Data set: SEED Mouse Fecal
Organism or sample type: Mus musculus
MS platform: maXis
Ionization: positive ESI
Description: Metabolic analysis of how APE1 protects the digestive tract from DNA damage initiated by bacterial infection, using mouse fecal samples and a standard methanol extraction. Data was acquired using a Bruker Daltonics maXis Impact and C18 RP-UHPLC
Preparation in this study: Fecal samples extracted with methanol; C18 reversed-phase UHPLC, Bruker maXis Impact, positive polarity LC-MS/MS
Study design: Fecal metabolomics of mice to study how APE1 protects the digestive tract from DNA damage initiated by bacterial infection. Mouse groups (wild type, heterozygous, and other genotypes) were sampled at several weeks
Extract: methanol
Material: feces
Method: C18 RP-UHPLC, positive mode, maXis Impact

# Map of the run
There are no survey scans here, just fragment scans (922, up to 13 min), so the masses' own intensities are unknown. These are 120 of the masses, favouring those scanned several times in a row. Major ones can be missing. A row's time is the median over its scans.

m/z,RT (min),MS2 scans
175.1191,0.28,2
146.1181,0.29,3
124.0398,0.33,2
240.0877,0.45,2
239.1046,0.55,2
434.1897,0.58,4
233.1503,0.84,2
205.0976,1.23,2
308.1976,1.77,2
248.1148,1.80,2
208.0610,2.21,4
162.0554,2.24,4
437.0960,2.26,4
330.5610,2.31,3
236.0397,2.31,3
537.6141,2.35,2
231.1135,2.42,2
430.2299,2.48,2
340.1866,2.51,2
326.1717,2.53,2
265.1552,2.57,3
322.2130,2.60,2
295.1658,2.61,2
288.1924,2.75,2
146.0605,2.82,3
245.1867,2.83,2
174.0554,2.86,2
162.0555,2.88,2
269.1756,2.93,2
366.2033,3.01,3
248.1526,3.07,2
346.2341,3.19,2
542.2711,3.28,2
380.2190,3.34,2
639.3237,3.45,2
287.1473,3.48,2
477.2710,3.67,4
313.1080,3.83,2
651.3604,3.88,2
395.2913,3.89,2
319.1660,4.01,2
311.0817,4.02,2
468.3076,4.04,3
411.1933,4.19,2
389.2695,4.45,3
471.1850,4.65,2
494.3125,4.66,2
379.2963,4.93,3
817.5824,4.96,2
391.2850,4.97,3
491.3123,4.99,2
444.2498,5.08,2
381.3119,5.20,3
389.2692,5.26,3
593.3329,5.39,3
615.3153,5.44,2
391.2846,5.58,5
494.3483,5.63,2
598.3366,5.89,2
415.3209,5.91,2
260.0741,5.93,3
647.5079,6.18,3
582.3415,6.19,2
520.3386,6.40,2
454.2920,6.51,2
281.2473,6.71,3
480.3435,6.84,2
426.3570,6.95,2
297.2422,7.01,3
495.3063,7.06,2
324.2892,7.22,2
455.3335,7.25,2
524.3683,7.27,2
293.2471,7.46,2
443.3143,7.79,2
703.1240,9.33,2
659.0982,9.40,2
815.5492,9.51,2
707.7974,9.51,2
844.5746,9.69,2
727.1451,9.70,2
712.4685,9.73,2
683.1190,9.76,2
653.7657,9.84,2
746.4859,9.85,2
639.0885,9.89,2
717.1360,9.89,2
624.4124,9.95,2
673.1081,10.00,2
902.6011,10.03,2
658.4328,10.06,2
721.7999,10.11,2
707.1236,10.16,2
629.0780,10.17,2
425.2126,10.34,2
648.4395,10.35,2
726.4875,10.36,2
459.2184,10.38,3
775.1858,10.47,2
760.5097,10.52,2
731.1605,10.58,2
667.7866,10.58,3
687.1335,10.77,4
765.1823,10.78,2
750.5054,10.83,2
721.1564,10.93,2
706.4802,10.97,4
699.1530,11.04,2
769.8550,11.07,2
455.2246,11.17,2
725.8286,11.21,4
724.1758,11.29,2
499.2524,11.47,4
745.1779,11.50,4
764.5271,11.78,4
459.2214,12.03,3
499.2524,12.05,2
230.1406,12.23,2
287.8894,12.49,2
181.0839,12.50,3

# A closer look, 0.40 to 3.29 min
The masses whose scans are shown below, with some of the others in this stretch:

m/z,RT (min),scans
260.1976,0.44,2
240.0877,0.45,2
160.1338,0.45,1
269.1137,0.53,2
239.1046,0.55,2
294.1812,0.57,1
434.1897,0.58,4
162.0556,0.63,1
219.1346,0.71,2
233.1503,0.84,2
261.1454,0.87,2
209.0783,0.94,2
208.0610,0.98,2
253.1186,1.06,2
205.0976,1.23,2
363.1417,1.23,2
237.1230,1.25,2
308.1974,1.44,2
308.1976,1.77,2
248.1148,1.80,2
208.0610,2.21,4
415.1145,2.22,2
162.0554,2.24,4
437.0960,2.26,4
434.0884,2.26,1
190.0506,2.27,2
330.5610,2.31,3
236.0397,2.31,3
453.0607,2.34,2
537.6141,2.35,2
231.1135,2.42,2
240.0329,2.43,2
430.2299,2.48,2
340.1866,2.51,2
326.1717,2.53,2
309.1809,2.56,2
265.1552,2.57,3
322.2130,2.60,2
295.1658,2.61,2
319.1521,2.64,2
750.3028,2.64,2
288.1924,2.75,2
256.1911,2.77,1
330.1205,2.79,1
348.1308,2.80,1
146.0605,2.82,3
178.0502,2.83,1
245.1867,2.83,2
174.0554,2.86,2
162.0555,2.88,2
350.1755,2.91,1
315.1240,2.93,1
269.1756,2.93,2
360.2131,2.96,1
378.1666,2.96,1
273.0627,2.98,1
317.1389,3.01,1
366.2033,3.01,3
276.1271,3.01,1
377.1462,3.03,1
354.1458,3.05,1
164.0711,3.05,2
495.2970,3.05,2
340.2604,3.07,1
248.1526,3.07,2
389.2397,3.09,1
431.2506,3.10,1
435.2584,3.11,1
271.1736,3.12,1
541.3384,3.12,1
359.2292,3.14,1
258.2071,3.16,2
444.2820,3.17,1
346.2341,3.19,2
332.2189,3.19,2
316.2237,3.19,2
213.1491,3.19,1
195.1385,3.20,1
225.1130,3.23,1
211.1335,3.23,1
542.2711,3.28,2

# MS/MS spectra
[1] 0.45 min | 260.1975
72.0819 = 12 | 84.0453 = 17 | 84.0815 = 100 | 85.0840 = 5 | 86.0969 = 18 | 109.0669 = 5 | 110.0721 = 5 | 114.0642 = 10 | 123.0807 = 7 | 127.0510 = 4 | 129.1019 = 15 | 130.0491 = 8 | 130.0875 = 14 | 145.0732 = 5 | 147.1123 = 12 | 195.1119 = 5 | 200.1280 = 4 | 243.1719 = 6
Likely formula C12H25N3O3 ([M+H]+, ion C12H26N3O3+). (p = 0.96). Likely class: Carboxylic acids and derivatives.
Fragment ions: m/z 72.0819 C4H10N+; m/z 84.0453 C4H6NO+; m/z 84.0815 C5H10N+; m/z 86.0969 C5H12N+; m/z 110.0721 C5H8N3+; m/z 123.0807 C8H11O+; m/z 127.0510 C5H7N2O2+; m/z 129.1019 C6H13N2O+; m/z 130.0491 C5H8NO3+; m/z 130.0875 C6H12NO2+; m/z 147.1123 C6H15N2O2+; m/z 200.1280 C10H18NO3+ loss of C2H8N2; m/z 243.1719 C12H23N2O3+ loss of NH3
Ranked candidates for C12H25N3O3 [M+H]+: Lysyl-Isoleucine, CCC(C)C(NC(=O)C(N)CCCCN)C(=O)O (6%); H-Lys-Leu-OH, CC(C)CC(NC(=O)C(N)CCCCN)C(=O)O (6%); none of these (88%)

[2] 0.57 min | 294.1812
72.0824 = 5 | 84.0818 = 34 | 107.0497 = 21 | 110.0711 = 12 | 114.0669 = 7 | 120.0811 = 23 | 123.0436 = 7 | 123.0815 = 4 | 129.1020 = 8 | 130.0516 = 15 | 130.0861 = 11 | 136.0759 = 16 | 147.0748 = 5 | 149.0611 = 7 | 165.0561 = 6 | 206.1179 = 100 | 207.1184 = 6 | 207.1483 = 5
Ion formula probably C15H24N3O3+. (p = 0.54).
Fragment ions: m/z 72.0824 C4H10N+; m/z 84.0818 C5H10N+; m/z 107.0497 C7H7O+; m/z 110.0711 C5H8N3+; m/z 114.0669 C4H8N3O+; m/z 120.0811 C8H10N+; m/z 123.0815 C8H11O+; m/z 129.1020 C6H13N2O+; m/z 130.0516 C5H8NO3+; m/z 130.0861 C6H12NO2+; m/z 136.0759 C8H10NO+; m/z 149.0611 C9H9O2+; m/z 165.0561 C9H9O3+; m/z 206.1179 C12H16NO2+ loss of C3H8N2O; m/z 207.1483 C12H19N2O+ loss of C3H5NO2

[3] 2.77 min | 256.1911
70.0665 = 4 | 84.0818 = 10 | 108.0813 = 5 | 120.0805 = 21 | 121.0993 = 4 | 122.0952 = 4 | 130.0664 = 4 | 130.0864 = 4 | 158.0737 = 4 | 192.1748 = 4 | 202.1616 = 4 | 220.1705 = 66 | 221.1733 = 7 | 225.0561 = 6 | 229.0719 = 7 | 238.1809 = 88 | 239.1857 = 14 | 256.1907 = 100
Likely formula C14H25NO3 ([M+H]+, ion C14H26NO3+). (p = 0.83).
Fragment ions: m/z 70.0665 C4H8N+; m/z 84.0818 C5H10N+; m/z 108.0813 C7H10N+; m/z 120.0805 C8H10N+; m/z 122.0952 C8H12N+; m/z 130.0664 C9H8N+; m/z 130.0864 C6H12NO2+; m/z 192.1748 C13H22N+ loss of CH2O2 + H2O; m/z 220.1705 C14H22NO+ loss of 2 H2O; m/z 238.1809 C14H24NO2+ loss of H2O; m/z 256.1907 C14H26NO3+ (precursor)

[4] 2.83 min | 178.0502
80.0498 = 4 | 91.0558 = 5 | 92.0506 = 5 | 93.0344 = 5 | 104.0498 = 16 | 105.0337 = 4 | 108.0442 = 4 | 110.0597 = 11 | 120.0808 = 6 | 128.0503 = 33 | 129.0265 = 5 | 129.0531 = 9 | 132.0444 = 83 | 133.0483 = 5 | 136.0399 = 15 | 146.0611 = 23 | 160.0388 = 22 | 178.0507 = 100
Likely formula C9H7NO3 ([M+H]+, ion C9H8NO3+). (p = 0.98).
Fragment ions: m/z 80.0498 C5H6N+ loss of C4H2O3; m/z 91.0558 C7H7+ loss of C2HNO3; m/z 92.0506 C6H6N+ loss of C3H2O3; m/z 93.0344 C6H5O+ loss of C3H3NO2; m/z 104.0498 C7H6N+ loss of C2H2O3; m/z 105.0337 C7H5O+ loss of C2H3NO2; m/z 108.0442 C6H6NO+ loss of C3H2O2; m/z 132.0444 C8H6NO+ loss of CH2O2; m/z 136.0399 C7H6NO2+ loss of C2H2O; m/z 160.0388 C9H6NO2+ loss of H2O; m/z 178.0507 C9H8NO3+ (precursor)
Ranked candidates for C9H7NO3 [M+H]+: 4,8-dihydroxy-1H-quinolin-2-one, O=c1cc(O)c2cccc(O)c2[nH]1 (12%); 4,6-dihydroxy-1H-quinolin-2-one, O=c1cc(O)c2cc(O)ccc2[nH]1 (5%); none of these (83%)

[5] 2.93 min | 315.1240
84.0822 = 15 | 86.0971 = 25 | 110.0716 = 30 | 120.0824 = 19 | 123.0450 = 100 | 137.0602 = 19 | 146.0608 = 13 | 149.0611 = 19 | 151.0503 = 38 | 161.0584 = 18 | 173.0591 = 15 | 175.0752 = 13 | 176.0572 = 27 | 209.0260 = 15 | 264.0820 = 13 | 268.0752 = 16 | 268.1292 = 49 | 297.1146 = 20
Likely calcium adduct ion: CaC12H23N2O5+. (p = 0.50)

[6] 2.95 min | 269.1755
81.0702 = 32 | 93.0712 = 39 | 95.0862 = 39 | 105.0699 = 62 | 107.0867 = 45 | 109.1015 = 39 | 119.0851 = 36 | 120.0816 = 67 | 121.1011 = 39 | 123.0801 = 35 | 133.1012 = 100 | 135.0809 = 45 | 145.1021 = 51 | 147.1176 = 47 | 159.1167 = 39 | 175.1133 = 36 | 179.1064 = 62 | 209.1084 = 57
By mass alone: 147.1176 C11H15+, 120.0816 C8H10N+, 109.1015 C8H13+, 107.0867 C8H11+, 95.0862 C7H11+, 93.0712 C7H9+, 81.0702 C6H9+. Often a marker: 120.0816 (phenylalanine immonium); isomers are possible. Tentative formulas, best first: C16H21N4+, score 0.19. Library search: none.

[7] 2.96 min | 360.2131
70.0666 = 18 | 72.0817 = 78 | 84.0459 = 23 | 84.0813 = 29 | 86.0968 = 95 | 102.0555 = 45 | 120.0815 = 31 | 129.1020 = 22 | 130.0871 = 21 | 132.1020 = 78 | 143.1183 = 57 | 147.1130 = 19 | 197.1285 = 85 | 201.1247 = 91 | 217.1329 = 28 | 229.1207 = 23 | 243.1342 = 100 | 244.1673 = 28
Likely formula C16H29N3O6 ([M+H]+, ion C16H30N3O6+). (p = 0.96).
Fragment ions: m/z 70.0666 C4H8N+; m/z 72.0817 C4H10N+; m/z 84.0459 C4H6NO+; m/z 84.0813 C5H10N+; m/z 86.0968 C5H12N+; m/z 102.0555 C4H8NO2+; m/z 120.0815 C8H10N+; m/z 129.1020 C6H13N2O+; m/z 130.0871 C6H12NO2+; m/z 132.1020 C6H14NO2+; m/z 143.1183 C7H15N2O+; m/z 147.1130 C6H15N2O2+; m/z 197.1285 C10H17N2O2+; m/z 201.1247 C9H17N2O3+; m/z 217.1329 C13H17N2O+; m/z 229.1207 C10H17N2O4+; m/z 243.1342 C11H19N2O4+; m/z 244.1673 C11H22N3O3+
Ranked candidates for C16H29N3O6 [M+H]+: Val-Glu-Leu, CC(C)CC(NC(=O)C(CCC(=O)O)NC(=O)C(N)C(C)C)C(=O)O (11%); Glu-Leu-Val, CC(C)CC(NC(=O)C(N)CCC(=O)O)C(=O)NC(C(=O)O)C(C)C (6%); Val-Glu-Ile, CCC(C)C(NC(=O)C(CCC(=O)O)NC(=O)C(N)C(C)C)C(=O)O (6%); Glu-Val-Leu, CC(C)CC(NC(=O)C(NC(=O)C(N)CCC(=O)O)C(C)C)C(=O)O (4%); Glu-Ile-Val, CCC(C)C(NC(=O)C(N)CCC(=O)O)C(=O)NC(C(=O)O)C(C)C (3%); none of these (70%)

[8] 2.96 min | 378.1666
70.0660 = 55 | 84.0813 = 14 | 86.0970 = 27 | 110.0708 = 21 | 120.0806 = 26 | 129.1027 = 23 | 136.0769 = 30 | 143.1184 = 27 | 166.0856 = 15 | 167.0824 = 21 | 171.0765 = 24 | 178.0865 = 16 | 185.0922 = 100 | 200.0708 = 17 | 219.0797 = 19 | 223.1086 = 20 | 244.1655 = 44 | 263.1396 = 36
Likely formula C18H23N3O6 ([M+H]+, ion C18H24N3O6+). A better scan would help confirm this. (p = 0.85).
Fragment ions: m/z 70.0660 C4H8N+; m/z 84.0813 C5H10N+; m/z 86.0970 C5H12N+; m/z 110.0708 C5H8N3+; m/z 120.0806 C8H10N+; m/z 129.1027 C6H13N2O+; m/z 136.0769 C8H10NO+; m/z 143.1184 C7H15N2O+; m/z 166.0856 C9H12NO2+; m/z 167.0824 C8H11N2O2+; m/z 171.0765 C7H11N2O3+; m/z 178.0865 C10H12NO2+; m/z 185.0922 C8H13N2O3+; m/z 200.0708 C12H10NO2+; m/z 219.0797 C16H11O+; m/z 223.1086 C11H15N2O3+; m/z 263.1396 C14H19N2O3+
Ranked candidates for C18H23N3O6 [M+H]+: Asp-Pro-Phe, NC(CC(=O)O)C(=O)N1CCCC1C(=O)NC(Cc1ccccc1)C(=O)O (15%); Asp-Phe-Pro, NC(CC(=O)O)C(=O)NC(Cc1ccccc1)C(=O)N1CCCC1C(=O)O (6%); Pro-Asp-Phe, O=C(O)CC(NC(=O)C1CCCN1)C(=O)NC(Cc1ccccc1)C(=O)O (4%); none of these (75%)

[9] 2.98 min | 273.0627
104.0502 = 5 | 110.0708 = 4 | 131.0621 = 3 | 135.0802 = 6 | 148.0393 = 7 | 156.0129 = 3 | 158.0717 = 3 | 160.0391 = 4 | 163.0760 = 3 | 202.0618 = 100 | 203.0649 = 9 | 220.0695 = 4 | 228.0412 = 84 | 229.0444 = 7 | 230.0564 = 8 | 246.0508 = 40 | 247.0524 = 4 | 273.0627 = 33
Likely formula C12H8N4O4 ([M+H]+, ion C12H9N4O4+). (p = 0.98). Likely class: Pteridines and derivatives.
Fragment ions: m/z 104.0502 C7H6N+; m/z 148.0393 C8H6NO2+; m/z 202.0618 C10H8N3O2+ loss of C2HNO2; m/z 228.0412 C11H6N3O3+ loss of CH3NO; m/z 230.0564 C11H8N3O3+ loss of HNCO; m/z 246.0508 C11H8N3O4+ loss of HCN; m/z 273.0627 C12H9N4O4+ (precursor)
Ranked candidates for C12H8N4O4 [M+H]+: 10-methyl-2,4-dioxobenzo[g]pteridine-7-carboxylic acid, Cn1c2nc(=O)[nH]c(=O)c-2nc2cc(C(=O)O)ccc21 (25%); 7-methyl-2,4-dioxo-1H-benzo[g]pteridine-8-carboxylic acid, Cc1cc2nc3c(=O)[nH]c(=O)[nH]c3nc2cc1C(=O)O (18%); 8-methyl-2,4-dioxo-1H-benzo[g]pteridine-7-carboxylic acid, Cc1cc2nc3[nH]c(=O)[nH]c(=O)c3nc2cc1C(=O)O (11%); 4-(2,6-dioxo-3,5-dihydropurin-8-yl)benzoic acid, O=C1NC(=O)C2N=C(c3ccc(C(=O)O)cc3)N=C2N1 (5%); none of these (41%)

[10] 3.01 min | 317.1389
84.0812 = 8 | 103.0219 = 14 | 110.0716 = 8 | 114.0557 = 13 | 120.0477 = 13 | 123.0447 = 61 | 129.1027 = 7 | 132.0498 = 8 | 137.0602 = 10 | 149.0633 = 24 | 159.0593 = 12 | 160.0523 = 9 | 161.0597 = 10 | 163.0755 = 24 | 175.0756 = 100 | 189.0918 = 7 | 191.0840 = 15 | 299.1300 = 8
The ion is C18H21O5+. (p = 0.98).
Fragment ions: m/z 137.0602 C8H9O2+; m/z 161.0597 C10H9O2+; m/z 163.0755 C10H11O2+; m/z 175.0756 C11H11O2+; m/z 189.0918 C12H13O2+; m/z 299.1300 C18H19O4+ loss of H2O

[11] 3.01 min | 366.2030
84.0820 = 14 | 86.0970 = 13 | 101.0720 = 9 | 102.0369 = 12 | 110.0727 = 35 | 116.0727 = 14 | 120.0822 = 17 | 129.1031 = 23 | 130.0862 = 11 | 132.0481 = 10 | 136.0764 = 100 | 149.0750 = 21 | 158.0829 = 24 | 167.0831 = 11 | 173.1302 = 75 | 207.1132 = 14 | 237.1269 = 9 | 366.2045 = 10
Ion formula probably C18H28N3O5+. (p = 0.54).
Fragment ions: m/z 84.0820 C5H10N+; m/z 86.0970 C5H12N+; m/z 101.0720 C4H9N2O+; m/z 120.0822 C8H10N+; m/z 129.1031 C6H13N2O+; m/z 130.0862 C6H12NO2+; m/z 136.0764 C8H10NO+; m/z 158.0829 C7H12NO3+; m/z 167.0831 C8H11N2O2+; m/z 173.1302 C8H17N2O2+; m/z 207.1132 C11H15N2O2+; m/z 237.1269 C17H17O+; m/z 366.2045 C18H28N3O5+ (precursor)
Ranked candidates for C18H27N3O5 [M+H]+: Tyr-Ala-Ile, CCC(C)C(NC(=O)C(C)NC(=O)C(N)Cc1ccc(O)cc1)C(=O)O (7%); Ala-Tyr-Ile, CCC(C)C(NC(=O)C(Cc1ccc(O)cc1)NC(=O)C(C)N)C(=O)O (6%); Tyr-Ala-Leu, CC(C)CC(NC(=O)C(C)NC(=O)C(N)Cc1ccc(O)cc1)C(=O)O (5%); Ala-Tyr-Leu, CC(C)CC(NC(=O)C(Cc1ccc(O)cc1)NC(=O)C(C)N)C(=O)O (4%); none of these (78%)

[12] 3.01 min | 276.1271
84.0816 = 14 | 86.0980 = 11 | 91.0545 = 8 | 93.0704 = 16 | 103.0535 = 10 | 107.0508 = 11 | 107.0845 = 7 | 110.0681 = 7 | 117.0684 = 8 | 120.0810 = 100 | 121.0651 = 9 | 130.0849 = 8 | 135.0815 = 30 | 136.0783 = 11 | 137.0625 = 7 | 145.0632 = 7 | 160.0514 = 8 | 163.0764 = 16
By mass alone: 93.0704 C7H9+, 91.0545 C7H7+, 86.0980 C5H12N+, 84.0816 C5H10N+. Tentative formulas, best first: C12H22NO4S+, score 0.39. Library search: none.

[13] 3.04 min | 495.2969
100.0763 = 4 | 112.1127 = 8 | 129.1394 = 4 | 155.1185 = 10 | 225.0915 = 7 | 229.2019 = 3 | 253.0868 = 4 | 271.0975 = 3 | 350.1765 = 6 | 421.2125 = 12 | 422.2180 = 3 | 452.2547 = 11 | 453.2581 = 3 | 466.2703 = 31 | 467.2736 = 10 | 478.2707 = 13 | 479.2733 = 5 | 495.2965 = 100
Likely formula C28H38N4O4 ([M+H]+, ion C28H39N4O4+). (p = 0.77). Likely class: Macrolactams.
Fragment ions: m/z 100.0763 C5H10NO+; m/z 112.1127 C7H14N+; m/z 129.1394 C7H17N2+; m/z 155.1185 C8H15N2O+; m/z 225.0915 C15H13O2+; m/z 229.2019 C11H25N4O+; m/z 253.0868 C16H13O3+; m/z 350.1765 C22H24NO3+; m/z 421.2125 C25H29N2O4+ loss of C3H10N2; m/z 452.2547 C26H34N3O4+ loss of C2H5N; m/z 466.2703 C27H36N3O4+ loss of CH3N; m/z 478.2707 C28H36N3O4+ loss of NH3; m/z 495.2965 C28H39N4O4+ (precursor)
Ranked candidates for C28H38N4O4 [M+H]+: O=C1CC2NCCCNCCCCN(CCCN1)C(=O)CCc1ccc(O)c(c1)Oc1ccc2cc1 (in silico) (17%); none of these (83%)

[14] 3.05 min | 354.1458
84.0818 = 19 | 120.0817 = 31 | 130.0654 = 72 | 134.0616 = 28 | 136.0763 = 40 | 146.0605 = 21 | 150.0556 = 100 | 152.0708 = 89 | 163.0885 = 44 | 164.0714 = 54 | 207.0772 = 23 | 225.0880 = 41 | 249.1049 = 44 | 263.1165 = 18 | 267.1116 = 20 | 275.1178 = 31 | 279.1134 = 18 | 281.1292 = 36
Ion formula probably C19H20N3O4+. (p = 0.53).
Fragment ions: m/z 84.0818 C5H10N+; m/z 120.0817 C8H10N+; m/z 130.0654 C9H8N+; m/z 134.0616 C8H8NO+; m/z 136.0763 C8H10NO+; m/z 146.0605 C9H8NO+; m/z 150.0556 C8H8NO2+; m/z 152.0708 C8H10NO2+; m/z 163.0885 C9H11N2O+; m/z 164.0714 C9H10NO2+; m/z 207.0772 C10H11N2O3+; m/z 225.0880 C10H13N2O4+; m/z 249.1049 C16H13N2O+; m/z 267.1116 C16H15N2O2+ loss of C3H5NO2; m/z 275.1178 C18H15N2O+ loss of CH5NO3; m/z 279.1134 C17H15N2O2+ loss of C2H5NO2; m/z 281.1292 C17H17N2O2+ loss of C2H3NO2
Ranked candidates for C19H19N3O4 [M+H]+: Cc1ncc(CO)c(C2NC(C(=O)O)Cc3c2[nH]c2ccccc32)c1O (50%); none of these (50%)

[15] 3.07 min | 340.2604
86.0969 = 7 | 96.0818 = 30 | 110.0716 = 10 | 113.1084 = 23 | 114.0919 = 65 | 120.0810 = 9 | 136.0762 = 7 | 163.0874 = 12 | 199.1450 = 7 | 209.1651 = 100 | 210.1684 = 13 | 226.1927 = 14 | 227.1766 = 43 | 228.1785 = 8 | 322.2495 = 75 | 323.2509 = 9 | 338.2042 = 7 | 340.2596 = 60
[M+H]+ of C18H33N3O3, probably O=C1CCCCCNC(=O)CCCCCNC(=O)CCCCCN1. (p = 0.72).
Fragment ions: m/z 86.0969 C5H12N+; m/z 96.0818 C6H10N+; m/z 110.0716 C5H8N3+; m/z 113.1084 C6H13N2+; m/z 114.0919 C6H12NO+; m/z 120.0810 C8H10N+; m/z 136.0762 C8H10NO+; m/z 163.0874 C9H11N2O+; m/z 199.1450 C10H19N2O2+; m/z 209.1651 C12H21N2O+; m/z 226.1927 C12H24N3O+; m/z 227.1766 C12H23N2O2+; m/z 322.2495 C18H32N3O2+ loss of H2O; m/z 340.2596 C18H34N3O3+ (precursor)
Ranked candidates for C18H33N3O3 [M+H]+: O=C1CCCCCNC(=O)CCCCCNC(=O)CCCCCN1 (72%); none of these (28%)

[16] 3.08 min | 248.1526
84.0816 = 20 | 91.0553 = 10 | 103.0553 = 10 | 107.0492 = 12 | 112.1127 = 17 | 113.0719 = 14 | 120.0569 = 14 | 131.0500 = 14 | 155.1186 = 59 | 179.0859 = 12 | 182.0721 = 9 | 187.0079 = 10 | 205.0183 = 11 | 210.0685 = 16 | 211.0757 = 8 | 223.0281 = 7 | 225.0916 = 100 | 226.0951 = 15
By mass alone: 113.0719 C5H9N2O+, 112.1127 C7H14N+, 84.0816 C5H10N+. Often a marker: 84.0816 (lysine or pipecolate immonium); isomers are possible. No formula scored well. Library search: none.

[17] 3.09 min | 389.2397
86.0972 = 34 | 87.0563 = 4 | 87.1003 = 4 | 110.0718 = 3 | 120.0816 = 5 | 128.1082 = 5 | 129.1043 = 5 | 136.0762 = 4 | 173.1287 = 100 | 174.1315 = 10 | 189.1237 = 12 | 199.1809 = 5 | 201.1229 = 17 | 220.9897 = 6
Ion formula probably C17H33N4O6+. (p = 0.69).
Fragment ions: m/z 86.0972 C5H12N+; m/z 87.0563 C3H7N2O+; m/z 120.0816 C8H10N+; m/z 128.1082 C7H14NO+; m/z 136.0762 C8H10NO+; m/z 173.1287 C8H17N2O2+; m/z 189.1237 C8H17N2O3+; m/z 199.1809 C11H23N2O+; m/z 201.1229 C9H17N2O3+

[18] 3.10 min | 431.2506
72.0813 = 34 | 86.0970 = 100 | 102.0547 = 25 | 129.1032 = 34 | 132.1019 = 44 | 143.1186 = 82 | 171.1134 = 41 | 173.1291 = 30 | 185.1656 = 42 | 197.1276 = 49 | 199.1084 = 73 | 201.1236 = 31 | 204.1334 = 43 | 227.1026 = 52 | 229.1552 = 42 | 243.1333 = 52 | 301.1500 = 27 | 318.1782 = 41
Likely formula C19H34N4O7 ([M+H]+, ion C19H35N4O7+). A better scan would help confirm this. (p = 0.86).
Fragment ions: m/z 72.0813 C4H10N+; m/z 86.0970 C5H12N+; m/z 102.0547 C4H8NO2+; m/z 129.1032 C6H13N2O+; m/z 132.1019 C6H14NO2+; m/z 143.1186 C7H15N2O+; m/z 171.1134 C8H15N2O2+; m/z 173.1291 C8H17N2O2+; m/z 185.1656 C10H21N2O+; m/z 197.1276 C10H17N2O2+; m/z 199.1084 C9H15N2O3+; m/z 201.1236 C9H17N2O3+; m/z 204.1334 C8H18N3O3+; m/z 227.1026 C10H15N2O4+; m/z 229.1552 C11H21N2O3+; m/z 243.1333 C11H19N2O4+; m/z 301.1500 C12H21N4O5+

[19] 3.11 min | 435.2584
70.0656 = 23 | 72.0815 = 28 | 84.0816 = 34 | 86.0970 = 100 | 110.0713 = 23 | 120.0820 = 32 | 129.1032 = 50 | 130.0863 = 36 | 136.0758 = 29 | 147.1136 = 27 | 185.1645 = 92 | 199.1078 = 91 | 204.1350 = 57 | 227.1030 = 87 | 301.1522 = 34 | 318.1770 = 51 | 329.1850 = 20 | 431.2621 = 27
By mass alone: 120.0820 C8H10N+, 86.0970 C5H12N+, 84.0816 C5H10N+, 72.0815 C4H10N+, 70.0656 C4H8N+. Often a marker: 120.0820 (phenylalanine immonium), 86.0970 (leucine or isoleucine immonium), 84.0816 (lysine or pipecolate immonium); isomers are possible. No formula scored well. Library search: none.

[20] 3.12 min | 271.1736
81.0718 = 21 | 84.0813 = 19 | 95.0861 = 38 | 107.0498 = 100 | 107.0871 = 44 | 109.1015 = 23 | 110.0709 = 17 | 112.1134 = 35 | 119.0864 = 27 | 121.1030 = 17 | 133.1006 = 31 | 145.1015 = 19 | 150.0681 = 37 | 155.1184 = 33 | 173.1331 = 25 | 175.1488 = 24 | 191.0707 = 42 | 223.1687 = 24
By mass alone: 121.1030 C9H13+, 112.1134 C7H14N+, 109.1015 C8H13+, 107.0871 C8H11+, 95.0861 C7H11+, 84.0813 C5H10N+. Often a marker: 84.0813 (lysine or pipecolate immonium); isomers are possible. No formula scored well. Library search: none.

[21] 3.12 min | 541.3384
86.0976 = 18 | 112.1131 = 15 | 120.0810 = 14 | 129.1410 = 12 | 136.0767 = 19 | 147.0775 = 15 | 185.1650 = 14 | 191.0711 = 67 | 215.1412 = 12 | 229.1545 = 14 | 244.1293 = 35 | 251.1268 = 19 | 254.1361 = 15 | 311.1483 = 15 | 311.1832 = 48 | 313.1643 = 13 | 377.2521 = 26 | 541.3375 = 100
Ion formula probably C30H45N4O5+. A better scan would help confirm this. (p = 0.73).
Fragment ions: m/z 86.0976 C5H12N+; m/z 112.1131 C7H14N+; m/z 120.0810 C8H10N+; m/z 136.0767 C8H10NO+; m/z 147.0775 C5H11N2O3+; m/z 185.1650 C10H21N2O+; m/z 191.0711 C11H11O3+; m/z 215.1412 C10H19N2O3+; m/z 229.1545 C11H21N2O3+; m/z 244.1293 C10H18N3O4+; m/z 311.1832 C17H27O5+; m/z 541.3375 C30H45N4O5+ (precursor)

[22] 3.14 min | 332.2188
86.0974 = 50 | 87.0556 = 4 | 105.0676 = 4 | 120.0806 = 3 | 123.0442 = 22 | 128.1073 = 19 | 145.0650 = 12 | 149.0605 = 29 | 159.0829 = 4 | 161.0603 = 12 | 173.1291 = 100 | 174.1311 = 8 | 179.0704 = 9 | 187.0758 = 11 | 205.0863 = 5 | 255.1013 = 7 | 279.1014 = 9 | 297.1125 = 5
[M+H]+ of C15H29N3O5; a weak lead is Ser-Ile-Ile, CCC(C)C(NC(=O)C(NC(=O)C(N)CO)C(C)CC)C(=O)O or something close to it. (p = 0.51). Likely class: Carboxylic acids and derivatives.
Fragment ions: m/z 86.0974 C5H12N+; m/z 87.0556 C3H7N2O+; m/z 128.1073 C7H14NO+; m/z 145.0650 C10H9O+; m/z 149.0605 C9H9O2+; m/z 161.0603 C10H9O2+; m/z 173.1291 C8H17N2O2+; m/z 179.0704 C10H11O3+
Ranked candidates for C15H29N3O5 [M+H]+: Ser-Ile-Ile, CCC(C)C(NC(=O)C(NC(=O)C(N)CO)C(C)CC)C(=O)O (8%); Ser-Leu-Leu, CC(C)CC(NC(=O)C(CC(C)C)NC(=O)C(N)CO)C(=O)O (4%); Ser-Ile-Leu, CCC(C)C(NC(=O)C(N)CO)C(=O)NC(CC(C)C)C(=O)O (3%); none of these (85%)

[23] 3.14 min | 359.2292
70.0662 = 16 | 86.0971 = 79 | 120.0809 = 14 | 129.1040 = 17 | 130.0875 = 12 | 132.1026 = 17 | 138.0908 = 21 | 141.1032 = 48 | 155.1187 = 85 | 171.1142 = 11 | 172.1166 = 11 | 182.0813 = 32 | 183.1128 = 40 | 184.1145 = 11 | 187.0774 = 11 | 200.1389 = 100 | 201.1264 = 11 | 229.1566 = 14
[M+H]+ of C16H30N4O5; a weak lead is Asn-Ile-Leu, CCC(C)C(NC(=O)C(N)CC(N)=O)C(=O)NC(CC(C)C)C(=O)O or something close to it. (p = 0.52).
Fragment ions: m/z 70.0662 C4H8N+; m/z 86.0971 C5H12N+; m/z 120.0809 C8H10N+; m/z 129.1040 C6H13N2O+; m/z 130.0875 C6H12NO2+; m/z 132.1026 C6H14NO2+; m/z 138.0908 C8H12NO+; m/z 141.1032 C7H13N2O+; m/z 155.1187 C8H15N2O+; m/z 171.1142 C8H15N2O2+; m/z 182.0813 C9H12NO3+; m/z 183.1128 C9H15N2O2+; m/z 187.0774 C12H11O2+; m/z 200.1389 C9H18N3O2+; m/z 201.1264 C14H17O+; m/z 229.1566 C11H21N2O3+

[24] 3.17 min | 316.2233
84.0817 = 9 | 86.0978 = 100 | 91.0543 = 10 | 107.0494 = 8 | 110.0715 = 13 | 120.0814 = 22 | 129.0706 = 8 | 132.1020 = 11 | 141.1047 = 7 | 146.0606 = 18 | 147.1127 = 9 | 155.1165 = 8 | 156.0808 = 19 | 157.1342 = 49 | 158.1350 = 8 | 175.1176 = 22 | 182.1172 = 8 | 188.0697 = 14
Ion formula probably C15H30N3O4+. A better scan would help confirm this. (p = 0.79).
Fragment ions: m/z 84.0817 C5H10N+; m/z 86.0978 C5H12N+; m/z 91.0543 C7H7+; m/z 107.0494 C7H7O+; m/z 110.0715 C5H8N3+; m/z 120.0814 C8H10N+; m/z 129.0706 C10H9+; m/z 132.1020 C6H14NO2+; m/z 146.0606 C9H8NO+; m/z 147.1127 C6H15N2O2+; m/z 156.0808 C11H10N+; m/z 157.1342 C8H17N2O+; m/z 182.1172 C10H16NO2+

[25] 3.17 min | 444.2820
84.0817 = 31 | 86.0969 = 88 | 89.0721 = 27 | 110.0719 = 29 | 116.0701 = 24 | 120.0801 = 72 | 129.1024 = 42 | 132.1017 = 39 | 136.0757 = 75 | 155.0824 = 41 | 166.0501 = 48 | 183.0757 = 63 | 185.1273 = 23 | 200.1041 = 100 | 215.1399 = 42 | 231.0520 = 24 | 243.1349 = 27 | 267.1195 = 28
Likely formula C20H37N5O6 ([M+H]+, ion C20H38N5O6+). A better scan would help confirm this. (p = 0.89).
Fragment ions: m/z 84.0817 C5H10N+; m/z 86.0969 C5H12N+; m/z 89.0721 C3H9N2O+; m/z 110.0719 C5H8N3+; m/z 116.0701 C5H10NO2+; m/z 120.0801 C8H10N+; m/z 129.1024 C6H13N2O+; m/z 132.1017 C6H14NO2+; m/z 136.0757 C8H10NO+; m/z 155.0824 C7H11N2O2+; m/z 166.0501 C8H8NO3+; m/z 200.1041 C8H14N3O3+; m/z 215.1399 C10H19N2O3+; m/z 231.0520 C10H7N4O3+; m/z 243.1349 C11H19N2O4+

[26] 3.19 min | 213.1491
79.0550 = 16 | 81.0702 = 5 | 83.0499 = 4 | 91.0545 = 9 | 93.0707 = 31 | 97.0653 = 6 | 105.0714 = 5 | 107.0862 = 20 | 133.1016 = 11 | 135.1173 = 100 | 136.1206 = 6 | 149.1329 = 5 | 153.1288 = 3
The ion is C12H21O3+. A better scan would help confirm this. (p = 0.97).
Fragment ions: m/z 79.0550 C6H7+; m/z 81.0702 C6H9+; m/z 91.0545 C7H7+; m/z 93.0707 C7H9+; m/z 97.0653 C6H9O+; m/z 105.0714 C8H9+; m/z 107.0862 C8H11+; m/z 133.1016 C10H13+; m/z 135.1173 C10H15+ loss of C2H6O3; m/z 149.1329 C11H17+ loss of CH2O2 + H2O
Ranked candidates for C12H20O3 [M+H]+: Dihydrojasmonic Acid, CCCCCC1C(=O)CCC1CC(=O)O (17%); none of these (83%)

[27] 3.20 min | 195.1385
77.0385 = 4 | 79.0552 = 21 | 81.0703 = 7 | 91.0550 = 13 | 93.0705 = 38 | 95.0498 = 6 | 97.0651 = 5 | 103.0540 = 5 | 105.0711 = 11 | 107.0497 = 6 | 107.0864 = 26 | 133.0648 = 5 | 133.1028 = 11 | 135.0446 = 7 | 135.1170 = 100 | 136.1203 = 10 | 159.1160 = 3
The ion is C12H19O2+. A better scan would help confirm this. (p = 0.95).
Fragment ions: m/z 77.0385 C6H5+; m/z 79.0552 C6H7+; m/z 81.0703 C6H9+; m/z 91.0550 C7H7+; m/z 93.0705 C7H9+; m/z 95.0498 C6H7O+; m/z 97.0651 C6H9O+ loss of C6H10O; m/z 103.0540 C8H7+; m/z 105.0711 C8H9+ loss of C4H10O2; m/z 107.0497 C7H7O+ loss of C5H12O; m/z 107.0864 C8H11+ loss of C4H8O2; m/z 133.0648 C9H9O+; m/z 133.1028 C10H13+ loss of C2H6O2; m/z 135.1170 C10H15+ loss of C2H4O2

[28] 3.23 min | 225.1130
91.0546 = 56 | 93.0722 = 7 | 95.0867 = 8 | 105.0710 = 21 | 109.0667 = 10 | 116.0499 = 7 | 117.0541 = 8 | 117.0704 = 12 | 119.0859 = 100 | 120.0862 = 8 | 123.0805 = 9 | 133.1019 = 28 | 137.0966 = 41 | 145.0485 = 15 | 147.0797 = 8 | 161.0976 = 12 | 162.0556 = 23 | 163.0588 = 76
The ion is C12H17O4+. (p = 1.00).
Fragment ions: m/z 91.0546 C7H7+; m/z 95.0867 C7H11+; m/z 105.0710 C8H9+; m/z 117.0541 C5H9O3+; m/z 117.0704 C9H9+; m/z 119.0859 C9H11+; m/z 123.0805 C8H11O+; m/z 133.1019 C10H13+ loss of C2H4O4; m/z 137.0966 C9H13O+ loss of C3H4O3; m/z 145.0485 C6H9O4+ loss of C6H8; m/z 147.0797 C10H11O+ loss of C2H6O3; m/z 161.0976 C11H13O+ loss of CH2O2 + H2O

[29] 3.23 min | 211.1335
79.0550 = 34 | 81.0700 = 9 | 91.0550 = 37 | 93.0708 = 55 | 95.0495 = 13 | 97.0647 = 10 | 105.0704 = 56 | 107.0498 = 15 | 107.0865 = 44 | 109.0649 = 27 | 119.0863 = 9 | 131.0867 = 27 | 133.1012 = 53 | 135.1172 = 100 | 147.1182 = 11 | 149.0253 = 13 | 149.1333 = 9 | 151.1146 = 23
The ion is C12H19O3+. (p = 1.00).
Fragment ions: m/z 79.0550 C6H7+; m/z 81.0700 C6H9+; m/z 91.0550 C7H7+; m/z 93.0708 C7H9+; m/z 95.0495 C6H7O+; m/z 97.0647 C6H9O+; m/z 105.0704 C8H9+; m/z 107.0498 C7H7O+; m/z 107.0865 C8H11+; m/z 109.0649 C7H9O+; m/z 119.0863 C9H11+ loss of C3H8O3; m/z 131.0867 C10H11+; m/z 133.1012 C10H13+ loss of C2H6O3; m/z 135.1172 C10H15+ loss of C2H4O3; m/z 147.1182 C11H15+ loss of CH2O2 + H2O; m/z 149.1333 C11H17+ loss of CH2O3
Ranked candidates for C12H18O3 [M+H]+: Jasmonic acid, CCC=CCC1C(=O)CCC1CC(=O)O (18%); none of these (82%)

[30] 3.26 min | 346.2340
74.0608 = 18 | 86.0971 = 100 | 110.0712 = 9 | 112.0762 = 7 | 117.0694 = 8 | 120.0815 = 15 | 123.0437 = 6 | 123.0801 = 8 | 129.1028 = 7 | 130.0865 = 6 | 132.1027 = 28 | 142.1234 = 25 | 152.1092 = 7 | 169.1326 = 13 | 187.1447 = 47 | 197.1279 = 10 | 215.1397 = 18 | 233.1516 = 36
[M+H]+ of C16H31N3O5; a weak lead is Thr-Leu-Ile, CCC(C)C(NC(=O)C(CC(C)C)NC(=O)C(N)C(C)O)C(=O)O or something close to it. (p = 0.52).
Fragment ions: m/z 74.0608 C3H8NO+; m/z 86.0971 C5H12N+; m/z 110.0712 C5H8N3+; m/z 112.0762 C6H10NO+; m/z 117.0694 C9H9+; m/z 120.0815 C8H10N+; m/z 123.0801 C8H11O+; m/z 129.1028 C6H13N2O+; m/z 130.0865 C6H12NO2+; m/z 132.1027 C6H14NO2+; m/z 142.1234 C8H16NO+; m/z 169.1326 C9H17N2O+; m/z 187.1447 C9H19N2O2+; m/z 197.1279 C10H17N2O2+; m/z 215.1397 C10H19N2O3+; m/z 233.1516 C10H21N2O4+

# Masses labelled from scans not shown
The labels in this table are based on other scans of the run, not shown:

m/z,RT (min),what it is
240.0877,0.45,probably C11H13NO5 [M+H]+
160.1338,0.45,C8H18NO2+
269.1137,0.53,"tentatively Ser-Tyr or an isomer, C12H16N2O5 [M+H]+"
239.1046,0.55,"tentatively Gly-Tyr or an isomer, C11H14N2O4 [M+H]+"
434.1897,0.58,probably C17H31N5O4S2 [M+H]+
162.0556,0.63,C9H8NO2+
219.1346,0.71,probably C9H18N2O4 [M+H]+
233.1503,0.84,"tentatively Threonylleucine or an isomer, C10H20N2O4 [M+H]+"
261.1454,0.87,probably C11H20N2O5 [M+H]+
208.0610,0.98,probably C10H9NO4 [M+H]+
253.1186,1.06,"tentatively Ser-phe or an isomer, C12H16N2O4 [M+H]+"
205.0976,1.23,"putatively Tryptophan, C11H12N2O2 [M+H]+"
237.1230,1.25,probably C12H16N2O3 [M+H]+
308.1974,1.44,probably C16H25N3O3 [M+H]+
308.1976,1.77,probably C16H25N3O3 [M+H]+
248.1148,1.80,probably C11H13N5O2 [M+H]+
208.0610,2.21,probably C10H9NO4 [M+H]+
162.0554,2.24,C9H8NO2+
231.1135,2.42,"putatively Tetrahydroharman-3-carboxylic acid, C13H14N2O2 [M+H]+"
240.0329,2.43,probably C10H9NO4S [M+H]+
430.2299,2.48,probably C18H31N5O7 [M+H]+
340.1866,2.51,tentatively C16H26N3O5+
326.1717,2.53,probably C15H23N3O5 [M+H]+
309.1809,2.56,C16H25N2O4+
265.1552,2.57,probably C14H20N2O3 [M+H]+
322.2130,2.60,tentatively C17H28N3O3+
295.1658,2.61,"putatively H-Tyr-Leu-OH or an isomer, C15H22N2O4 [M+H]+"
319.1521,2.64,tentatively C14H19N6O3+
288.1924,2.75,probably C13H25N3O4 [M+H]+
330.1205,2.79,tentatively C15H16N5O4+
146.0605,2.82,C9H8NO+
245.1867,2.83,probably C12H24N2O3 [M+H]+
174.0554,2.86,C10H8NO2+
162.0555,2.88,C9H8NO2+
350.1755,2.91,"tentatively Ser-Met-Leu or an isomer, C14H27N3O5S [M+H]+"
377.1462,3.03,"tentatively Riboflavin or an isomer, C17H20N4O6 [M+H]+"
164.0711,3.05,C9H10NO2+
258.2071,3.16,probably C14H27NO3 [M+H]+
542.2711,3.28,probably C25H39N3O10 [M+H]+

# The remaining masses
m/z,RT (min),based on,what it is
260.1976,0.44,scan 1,probably C12H25N3O3 [M+H]+
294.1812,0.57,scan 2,tentatively C15H24N3O3+
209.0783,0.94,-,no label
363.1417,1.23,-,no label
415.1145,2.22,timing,probably [2M+H]+ of the molecule that gives 208.0610 (C10H9NO4)
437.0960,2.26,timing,probably [2M+Na]+ of the molecule that gives 208.0610 (C10H9NO4)
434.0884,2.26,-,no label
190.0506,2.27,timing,probably [M+H-H2O]+ of the molecule that gives 208.0610 (C10H9NO4)
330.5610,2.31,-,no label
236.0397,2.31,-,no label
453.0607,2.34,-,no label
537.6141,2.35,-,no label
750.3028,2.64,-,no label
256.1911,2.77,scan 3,probably C14H25NO3 [M+H]+
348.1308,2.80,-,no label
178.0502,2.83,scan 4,probably C9H7NO3 [M+H]+
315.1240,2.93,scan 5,probably a calcium adduct ion
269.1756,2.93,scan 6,no label
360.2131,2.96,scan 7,probably C16H29N3O6 [M+H]+
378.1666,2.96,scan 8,probably C18H23N3O6 [M+H]+
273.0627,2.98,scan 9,probably C12H8N4O4 [M+H]+
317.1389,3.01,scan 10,C18H21O5+
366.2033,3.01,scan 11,tentatively C18H28N3O5+
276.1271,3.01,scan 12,no label
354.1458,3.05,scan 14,tentatively C19H20N3O4+
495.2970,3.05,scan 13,probably C28H38N4O4 [M+H]+
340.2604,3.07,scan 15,"likely O=C1CCCCCNC(=O)CCCCCNC(=O)CCCCCN1, C18H33N3O3 [M+H]+, usually a lab contaminant"
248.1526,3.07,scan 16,no label
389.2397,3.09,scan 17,tentatively C17H33N4O6+
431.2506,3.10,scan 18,probably C19H34N4O7 [M+H]+
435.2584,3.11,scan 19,no label
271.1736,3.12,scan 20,no label
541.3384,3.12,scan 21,tentatively C30H45N4O5+
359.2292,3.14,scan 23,"tentatively Asn-Ile-Leu or an isomer, C16H30N4O5 [M+H]+"
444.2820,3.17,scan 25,probably C20H37N5O6 [M+H]+
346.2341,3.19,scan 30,"tentatively Thr-Leu-Ile or an isomer, C16H31N3O5 [M+H]+"
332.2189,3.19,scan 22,"tentatively Ser-Ile-Ile or an isomer, C15H29N3O5 [M+H]+"
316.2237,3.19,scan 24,tentatively C15H30N3O4+
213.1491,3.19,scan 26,probably C12H21O3+
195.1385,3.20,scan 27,probably C12H19O2+
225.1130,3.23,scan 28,C12H17O4+
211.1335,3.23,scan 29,C12H19O3+

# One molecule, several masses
- At 2.21 min, 4 masses probably come from one molecule, C10H9NO4: 208.0610 [M+H]+, 190.0506 [M+H-H2O]+, 415.1145 [2M+H]+ and 437.0960 [2M+Na]+.